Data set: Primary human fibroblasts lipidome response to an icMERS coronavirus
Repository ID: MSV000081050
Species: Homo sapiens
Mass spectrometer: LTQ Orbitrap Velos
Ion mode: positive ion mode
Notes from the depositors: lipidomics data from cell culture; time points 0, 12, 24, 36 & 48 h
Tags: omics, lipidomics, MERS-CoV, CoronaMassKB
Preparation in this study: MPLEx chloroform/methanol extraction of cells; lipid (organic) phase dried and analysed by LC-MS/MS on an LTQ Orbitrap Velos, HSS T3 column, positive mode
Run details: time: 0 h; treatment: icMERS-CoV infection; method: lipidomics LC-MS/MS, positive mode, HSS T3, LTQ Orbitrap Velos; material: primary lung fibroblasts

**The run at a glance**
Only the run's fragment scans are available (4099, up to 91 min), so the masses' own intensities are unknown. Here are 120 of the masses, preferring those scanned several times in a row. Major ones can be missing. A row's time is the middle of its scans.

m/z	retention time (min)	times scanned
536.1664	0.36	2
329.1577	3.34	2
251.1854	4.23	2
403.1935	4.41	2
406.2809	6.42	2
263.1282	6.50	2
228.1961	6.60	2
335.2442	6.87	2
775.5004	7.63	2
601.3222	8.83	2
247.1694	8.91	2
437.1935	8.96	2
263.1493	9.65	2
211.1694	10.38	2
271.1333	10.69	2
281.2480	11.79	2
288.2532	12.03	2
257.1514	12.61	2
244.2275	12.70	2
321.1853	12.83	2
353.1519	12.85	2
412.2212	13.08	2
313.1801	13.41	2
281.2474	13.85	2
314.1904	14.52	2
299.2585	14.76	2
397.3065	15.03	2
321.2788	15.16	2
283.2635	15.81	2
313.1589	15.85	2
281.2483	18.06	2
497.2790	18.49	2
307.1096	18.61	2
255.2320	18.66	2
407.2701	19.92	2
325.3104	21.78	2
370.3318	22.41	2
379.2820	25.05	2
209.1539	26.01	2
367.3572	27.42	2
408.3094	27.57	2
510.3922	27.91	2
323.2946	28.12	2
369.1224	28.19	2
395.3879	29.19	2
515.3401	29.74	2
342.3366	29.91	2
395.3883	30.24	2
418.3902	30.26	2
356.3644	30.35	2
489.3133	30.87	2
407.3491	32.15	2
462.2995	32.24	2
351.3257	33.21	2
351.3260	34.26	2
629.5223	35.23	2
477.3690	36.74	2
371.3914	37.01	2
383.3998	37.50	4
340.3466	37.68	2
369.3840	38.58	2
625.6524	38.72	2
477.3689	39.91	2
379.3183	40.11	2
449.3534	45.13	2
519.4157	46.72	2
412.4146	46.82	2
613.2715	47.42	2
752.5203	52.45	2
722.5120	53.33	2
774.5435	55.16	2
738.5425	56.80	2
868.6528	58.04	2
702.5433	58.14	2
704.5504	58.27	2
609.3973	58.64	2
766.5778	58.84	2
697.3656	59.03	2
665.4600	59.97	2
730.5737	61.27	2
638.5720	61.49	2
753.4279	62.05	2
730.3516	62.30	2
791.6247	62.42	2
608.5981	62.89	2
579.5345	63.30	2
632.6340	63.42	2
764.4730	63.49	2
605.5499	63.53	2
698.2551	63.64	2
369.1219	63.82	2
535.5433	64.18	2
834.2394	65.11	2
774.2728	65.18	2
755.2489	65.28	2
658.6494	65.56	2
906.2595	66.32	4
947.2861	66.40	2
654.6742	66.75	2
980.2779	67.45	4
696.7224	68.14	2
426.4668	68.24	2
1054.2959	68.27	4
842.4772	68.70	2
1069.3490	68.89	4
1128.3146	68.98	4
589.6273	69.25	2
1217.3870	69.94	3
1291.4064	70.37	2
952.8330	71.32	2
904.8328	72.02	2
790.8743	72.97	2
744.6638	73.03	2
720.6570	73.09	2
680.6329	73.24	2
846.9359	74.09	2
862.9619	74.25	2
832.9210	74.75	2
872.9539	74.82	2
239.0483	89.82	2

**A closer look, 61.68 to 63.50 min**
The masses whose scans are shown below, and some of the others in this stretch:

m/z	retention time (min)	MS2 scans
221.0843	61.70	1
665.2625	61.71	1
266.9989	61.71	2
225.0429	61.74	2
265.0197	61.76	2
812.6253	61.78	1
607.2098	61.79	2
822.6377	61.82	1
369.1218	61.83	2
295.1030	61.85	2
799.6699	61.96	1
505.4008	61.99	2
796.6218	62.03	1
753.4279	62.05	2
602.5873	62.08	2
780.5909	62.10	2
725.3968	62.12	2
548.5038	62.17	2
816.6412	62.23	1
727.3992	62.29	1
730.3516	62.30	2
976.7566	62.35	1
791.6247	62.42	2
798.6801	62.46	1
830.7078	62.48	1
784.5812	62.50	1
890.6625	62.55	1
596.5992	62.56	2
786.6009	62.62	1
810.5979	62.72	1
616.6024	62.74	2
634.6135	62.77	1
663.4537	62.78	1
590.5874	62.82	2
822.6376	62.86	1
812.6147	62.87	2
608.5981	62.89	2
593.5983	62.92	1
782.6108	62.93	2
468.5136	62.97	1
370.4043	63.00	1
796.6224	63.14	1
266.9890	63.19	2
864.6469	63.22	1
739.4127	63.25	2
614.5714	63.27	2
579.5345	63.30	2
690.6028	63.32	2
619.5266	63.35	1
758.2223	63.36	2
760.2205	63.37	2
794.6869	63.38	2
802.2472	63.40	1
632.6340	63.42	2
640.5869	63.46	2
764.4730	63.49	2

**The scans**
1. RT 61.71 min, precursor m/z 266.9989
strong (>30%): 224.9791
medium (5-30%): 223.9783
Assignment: Reads as inorganic or metal-containing ion.

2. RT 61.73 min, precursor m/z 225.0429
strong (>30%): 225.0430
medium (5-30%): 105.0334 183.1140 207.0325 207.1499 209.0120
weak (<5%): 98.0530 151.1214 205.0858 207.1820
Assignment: Reads as siloxane background ion.

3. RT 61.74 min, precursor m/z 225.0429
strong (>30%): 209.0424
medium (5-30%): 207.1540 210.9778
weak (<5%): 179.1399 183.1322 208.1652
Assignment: Reads as siloxane background ion. A better scan would help confirm this.

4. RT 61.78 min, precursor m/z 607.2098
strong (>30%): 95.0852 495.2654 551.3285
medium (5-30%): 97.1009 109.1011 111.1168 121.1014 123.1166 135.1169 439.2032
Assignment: Small ions: 135.1169 C10H15+, 123.1166 C9H15+, 121.1014 C9H13+, 111.1168 C8H15+, 109.1011 C8H13+, 97.1009 C7H13+, 95.0852 C7H11+.

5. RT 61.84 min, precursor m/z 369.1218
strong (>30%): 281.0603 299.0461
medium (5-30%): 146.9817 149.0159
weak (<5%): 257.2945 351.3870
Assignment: Reads as siloxane background ion. A better scan would help confirm this.

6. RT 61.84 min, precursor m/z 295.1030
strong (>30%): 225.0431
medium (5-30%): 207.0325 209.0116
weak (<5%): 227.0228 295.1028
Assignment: Reads as siloxane background ion.

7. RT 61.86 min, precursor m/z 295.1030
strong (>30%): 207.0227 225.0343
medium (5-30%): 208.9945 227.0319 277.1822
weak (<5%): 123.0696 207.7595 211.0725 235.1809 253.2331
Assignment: Reads as siloxane background ion. A better scan would help confirm this.

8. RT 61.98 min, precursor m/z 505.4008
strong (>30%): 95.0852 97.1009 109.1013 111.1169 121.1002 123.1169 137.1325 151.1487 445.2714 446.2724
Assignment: Tentative composition C30H53N2O4+. A better scan would help confirm this.
Peak formulas, by exact mass: 95.0852: C7H11+; 97.1009: C7H13+; 109.1013: C8H13+; 111.1169: C8H15+; 121.1002: C9H13+; 123.1169: C9H15+; 137.1325: C10H17+; 151.1487: C11H19+

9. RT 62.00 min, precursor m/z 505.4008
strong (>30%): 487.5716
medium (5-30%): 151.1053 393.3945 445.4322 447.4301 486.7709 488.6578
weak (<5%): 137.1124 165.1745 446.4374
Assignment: Tentative composition C30H53N2O4+. A better scan would help confirm this. Some main peaks are unassigned, so the spectrum may be mixed.

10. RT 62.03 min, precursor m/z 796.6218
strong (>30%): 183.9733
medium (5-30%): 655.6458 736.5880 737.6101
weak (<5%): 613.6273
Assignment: Tentative composition C46H87NO7P+. A better scan would help confirm this. Some main peaks are unassigned, so the spectrum may be mixed.

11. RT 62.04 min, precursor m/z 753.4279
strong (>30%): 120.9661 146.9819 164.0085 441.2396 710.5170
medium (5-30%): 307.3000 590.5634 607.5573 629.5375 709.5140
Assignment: Not annotated.

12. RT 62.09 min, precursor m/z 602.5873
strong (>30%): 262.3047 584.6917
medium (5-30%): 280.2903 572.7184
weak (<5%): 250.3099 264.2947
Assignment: The ion is C40H76NO2+. A better scan would help confirm this. Some main peaks are unassigned, so the spectrum may be mixed.

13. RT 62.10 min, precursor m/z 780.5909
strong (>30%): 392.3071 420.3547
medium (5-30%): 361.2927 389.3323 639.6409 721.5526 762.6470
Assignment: The ion is C45H83NO7P+. A better scan would help confirm this.

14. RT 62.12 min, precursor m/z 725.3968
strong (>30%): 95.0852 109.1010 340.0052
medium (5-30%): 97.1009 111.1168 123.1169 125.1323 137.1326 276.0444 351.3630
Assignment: Small ions: 137.1326 C10H17+, 125.1323 C9H17+, 123.1169 C9H15+, 111.1168 C8H15+, 109.1010 C8H13+, 97.1009 C7H13+, 95.0852 C7H11+.

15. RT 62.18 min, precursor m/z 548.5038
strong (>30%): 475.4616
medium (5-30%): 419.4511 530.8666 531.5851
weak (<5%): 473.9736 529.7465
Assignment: Tentative composition C35H66NO3+. A better scan would help confirm this. Some main peaks are unassigned, so the spectrum may be mixed.

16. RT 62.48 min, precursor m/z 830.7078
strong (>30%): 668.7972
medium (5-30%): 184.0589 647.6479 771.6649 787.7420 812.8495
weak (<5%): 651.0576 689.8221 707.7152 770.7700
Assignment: Tentative composition C48H96NO9+. A better scan would help confirm this. Some main peaks are unassigned, so the spectrum may be mixed.

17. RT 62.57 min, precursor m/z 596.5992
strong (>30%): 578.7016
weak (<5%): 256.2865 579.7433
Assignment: The ion is C38H78NO3+. A better scan would help confirm this. Some main peaks are unassigned, so the spectrum may be mixed.

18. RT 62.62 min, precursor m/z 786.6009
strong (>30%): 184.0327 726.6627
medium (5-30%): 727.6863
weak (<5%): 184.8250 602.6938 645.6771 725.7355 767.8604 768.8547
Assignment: Tentative composition C44H85NO8P+. A better scan would help confirm this.

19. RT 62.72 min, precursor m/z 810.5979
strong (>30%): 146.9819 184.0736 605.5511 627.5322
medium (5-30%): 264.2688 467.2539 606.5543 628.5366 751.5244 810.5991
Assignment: Tentative composition C44H86NNaO8P+. A better scan would help confirm this.
Peak formulas, by exact mass: 146.9819: C2H5NaO4P+; 264.2688: C18H34N+; 467.2539: C23H41NaO6P+; 751.5244: C41H77NaO8P+; 810.5991: precursor

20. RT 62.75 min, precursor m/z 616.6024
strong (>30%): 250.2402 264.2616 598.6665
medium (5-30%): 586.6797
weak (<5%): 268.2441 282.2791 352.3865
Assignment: The ion is C41H78NO2+. A better scan would help confirm this. Some main peaks are unassigned, so the spectrum may be mixed.

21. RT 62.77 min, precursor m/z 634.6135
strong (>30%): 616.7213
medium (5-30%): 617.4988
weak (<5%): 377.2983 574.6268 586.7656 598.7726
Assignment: The ion is C41H80NO3+. A better scan would help confirm this. Some main peaks are unassigned, so the spectrum may be mixed.

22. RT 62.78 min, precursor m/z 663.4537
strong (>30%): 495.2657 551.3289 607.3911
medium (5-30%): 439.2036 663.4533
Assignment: Likely Tris(2,4-di-tert-butylphenyl)phosphate, CC(C)(C)c1ccc(OP(=O)(Oc2ccc(C(C)(C)C)cc2C(C)(C)C)Oc2ccc(C(C)(C)C)cc2C(C)(C)C)c(C(C)(C)C)c1 (C42H63O4P, [M+H]+). Likely class: Organic phosphoric acids and derivatives.
Peak formulas, by exact mass: 439.2036: C26H32O4P+; 495.2657: C30H40O4P+; 551.3289: C34H48O4P+; 607.3911: C38H56O4P+; 663.4533: precursor
Possible structures for C42H63O4P [M+H]+ (probability): 0.80 Tris(2,4-di-tert-butylphenyl)phosphate, CC(C)(C)c1ccc(OP(=O)(Oc2ccc(C(C)(C)C)cc2C(C)(C)C)Oc2ccc(C(C)(C)C)cc2C(C)(C)C)c(C(C)(C)C)c1; 0.04 tris(3,5-ditert-butylphenyl) phosphate, CC(C)(C)c1cc(OP(=O)(Oc2cc(C(C)(C)C)cc(C(C)(C)C)c2)Oc2cc(C(C)(C)C)cc(C(C)(C)C)c2)cc(C(C)(C)C)c1; 0.16 not listed

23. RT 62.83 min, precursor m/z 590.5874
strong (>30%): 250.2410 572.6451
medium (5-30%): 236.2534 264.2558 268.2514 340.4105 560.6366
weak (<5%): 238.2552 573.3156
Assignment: Tentative composition C39H76NO2+. Some main peaks are unassigned, so the spectrum may be mixed.

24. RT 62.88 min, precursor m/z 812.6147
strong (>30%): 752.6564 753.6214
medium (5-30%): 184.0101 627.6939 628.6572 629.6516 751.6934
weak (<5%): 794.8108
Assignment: The ion is C46H87NO8P+. A better scan would help confirm this. Some main peaks are unassigned, so the spectrum may be mixed.

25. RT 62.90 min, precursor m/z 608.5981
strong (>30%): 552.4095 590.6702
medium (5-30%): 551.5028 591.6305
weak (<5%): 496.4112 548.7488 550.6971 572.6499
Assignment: Tentative composition C39H78NO3+. This ion alone may not settle the call. Some main peaks are unassigned, so the spectrum may be mixed.

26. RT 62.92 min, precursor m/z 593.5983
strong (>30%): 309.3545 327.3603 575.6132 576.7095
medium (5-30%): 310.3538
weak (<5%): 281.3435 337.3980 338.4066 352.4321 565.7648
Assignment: The ion is C38H77N2O2+. A better scan would help confirm this.

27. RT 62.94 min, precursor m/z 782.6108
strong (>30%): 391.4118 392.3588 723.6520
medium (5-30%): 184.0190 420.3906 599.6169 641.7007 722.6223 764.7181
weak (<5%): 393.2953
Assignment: The ion is C45H85NO7P+. A better scan would help confirm this. Some main peaks are unassigned, so the spectrum may be mixed.

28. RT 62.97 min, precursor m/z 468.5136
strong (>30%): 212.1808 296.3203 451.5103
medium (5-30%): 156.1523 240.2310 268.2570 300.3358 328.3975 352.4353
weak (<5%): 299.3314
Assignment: Tentative composition C31H66NO+. A better scan would help confirm this.

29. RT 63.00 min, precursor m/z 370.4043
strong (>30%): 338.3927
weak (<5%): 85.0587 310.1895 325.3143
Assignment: The ion is C24H52NO+. A better scan would help confirm this.

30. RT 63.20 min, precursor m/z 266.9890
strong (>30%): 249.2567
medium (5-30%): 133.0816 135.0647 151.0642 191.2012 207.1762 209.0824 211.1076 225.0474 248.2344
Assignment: Reads as inorganic or metal-containing ion. A better scan would help confirm this.

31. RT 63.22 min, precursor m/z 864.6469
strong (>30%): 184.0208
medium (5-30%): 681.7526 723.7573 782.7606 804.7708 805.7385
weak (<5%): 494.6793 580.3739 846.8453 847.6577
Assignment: Tentative composition C50H91NO8P+.

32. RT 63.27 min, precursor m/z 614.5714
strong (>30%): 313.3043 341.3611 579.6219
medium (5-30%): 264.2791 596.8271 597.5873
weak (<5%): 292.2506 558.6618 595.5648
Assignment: The ion is C37H76NO5+. A better scan would help confirm this. Some main peaks are unassigned, so the spectrum may be mixed.

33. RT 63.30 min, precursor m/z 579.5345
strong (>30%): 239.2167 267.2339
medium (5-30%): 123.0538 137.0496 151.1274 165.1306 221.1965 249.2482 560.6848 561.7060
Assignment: The ion is C37H71O4+. A better scan would help confirm this.

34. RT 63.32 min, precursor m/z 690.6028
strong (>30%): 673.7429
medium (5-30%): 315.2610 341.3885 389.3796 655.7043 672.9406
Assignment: The ion is C43H80NO5+. A better scan would help confirm this. Some main peaks are unassigned, so the spectrum may be mixed.

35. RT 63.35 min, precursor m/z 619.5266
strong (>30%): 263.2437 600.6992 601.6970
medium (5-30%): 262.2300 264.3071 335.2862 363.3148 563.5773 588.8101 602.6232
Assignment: The ion is C37H72NaO5+. A better scan would help confirm this.

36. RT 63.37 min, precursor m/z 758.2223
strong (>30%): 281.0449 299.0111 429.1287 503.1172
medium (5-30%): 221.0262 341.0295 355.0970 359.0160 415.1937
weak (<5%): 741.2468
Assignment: Reads as siloxane background ion. A better scan would help confirm this.

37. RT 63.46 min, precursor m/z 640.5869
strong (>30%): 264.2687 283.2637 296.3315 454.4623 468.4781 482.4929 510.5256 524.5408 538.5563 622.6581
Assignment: The ion is C39H78NO5+.
Peak formulas, by exact mass: 264.2687: C18H34N+; 283.2637: C18H35O2+; 296.3315: C20H42N+; 454.4623: C29H60NO2+; 468.4781: C30H62NO2+; 482.4929: C31H64NO2+; 510.5256: C33H68NO2+; 524.5408: C34H70NO2+; 538.5563: C35H72NO2+

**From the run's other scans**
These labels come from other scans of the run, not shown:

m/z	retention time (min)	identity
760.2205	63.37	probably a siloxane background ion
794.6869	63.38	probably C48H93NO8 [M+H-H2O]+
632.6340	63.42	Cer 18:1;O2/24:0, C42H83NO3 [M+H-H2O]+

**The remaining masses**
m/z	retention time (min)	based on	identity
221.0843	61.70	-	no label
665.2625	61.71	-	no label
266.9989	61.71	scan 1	probably an inorganic or metal-containing ion
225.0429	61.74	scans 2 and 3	probably a siloxane background ion
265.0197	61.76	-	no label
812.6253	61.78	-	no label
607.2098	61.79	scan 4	no label
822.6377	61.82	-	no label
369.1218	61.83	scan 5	probably a siloxane background ion
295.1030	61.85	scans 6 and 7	probably a siloxane background ion
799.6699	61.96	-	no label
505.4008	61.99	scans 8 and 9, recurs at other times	tentatively C30H53N2O4+ (perhaps background, or a peak's tail)
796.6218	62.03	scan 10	tentatively C46H87NO7P+ (the spectrum may be mixed)
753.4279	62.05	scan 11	no label
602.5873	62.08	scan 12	probably C40H76NO2+ (the spectrum may be mixed)
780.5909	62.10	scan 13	probably C45H83NO7P+
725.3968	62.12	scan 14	no label
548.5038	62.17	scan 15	tentatively C35H66NO3+ (the spectrum may be mixed)
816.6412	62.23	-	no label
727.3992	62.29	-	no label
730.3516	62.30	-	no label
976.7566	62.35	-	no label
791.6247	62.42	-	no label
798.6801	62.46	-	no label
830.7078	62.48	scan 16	tentatively C48H96NO9+ (the spectrum may be mixed)
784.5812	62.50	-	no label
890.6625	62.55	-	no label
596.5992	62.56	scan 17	probably C38H78NO3+ (the spectrum may be mixed)
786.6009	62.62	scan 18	tentatively C44H85NO8P+
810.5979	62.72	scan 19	tentatively C44H86NNaO8P+
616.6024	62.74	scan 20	probably C41H78NO2+ (the spectrum may be mixed)
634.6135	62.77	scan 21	probably C41H80NO3+ (the spectrum may be mixed)
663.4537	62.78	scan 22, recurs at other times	likely Tris(2,4-di-tert-butylphenyl)phosphate, C42H63O4P [M+H]+, usually a lab contaminant (perhaps background, or a peak's tail)
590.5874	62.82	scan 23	tentatively C39H76NO2+ (the spectrum may be mixed)
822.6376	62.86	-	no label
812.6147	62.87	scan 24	probably C46H87NO8P+ (the spectrum may be mixed)
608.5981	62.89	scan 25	tentatively C39H78NO3+ (the spectrum may be mixed)
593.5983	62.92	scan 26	probably C38H77N2O2+
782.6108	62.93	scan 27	probably C45H85NO7P+ (the spectrum may be mixed)
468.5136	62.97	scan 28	tentatively C31H66NO+
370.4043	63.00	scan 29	probably C24H52NO+
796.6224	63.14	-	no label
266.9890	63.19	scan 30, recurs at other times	probably an inorganic or metal-containing ion (perhaps background, or a peak's tail)
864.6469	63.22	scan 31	tentatively C50H91NO8P+
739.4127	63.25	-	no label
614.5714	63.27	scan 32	probably C37H76NO5+ (the spectrum may be mixed)
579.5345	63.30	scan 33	probably C37H71O4+
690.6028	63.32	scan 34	probably C43H80NO5+ (the spectrum may be mixed)
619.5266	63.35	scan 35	probably C37H72NaO5+
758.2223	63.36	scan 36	probably a siloxane background ion
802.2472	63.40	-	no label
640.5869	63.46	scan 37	C39H78NO5+
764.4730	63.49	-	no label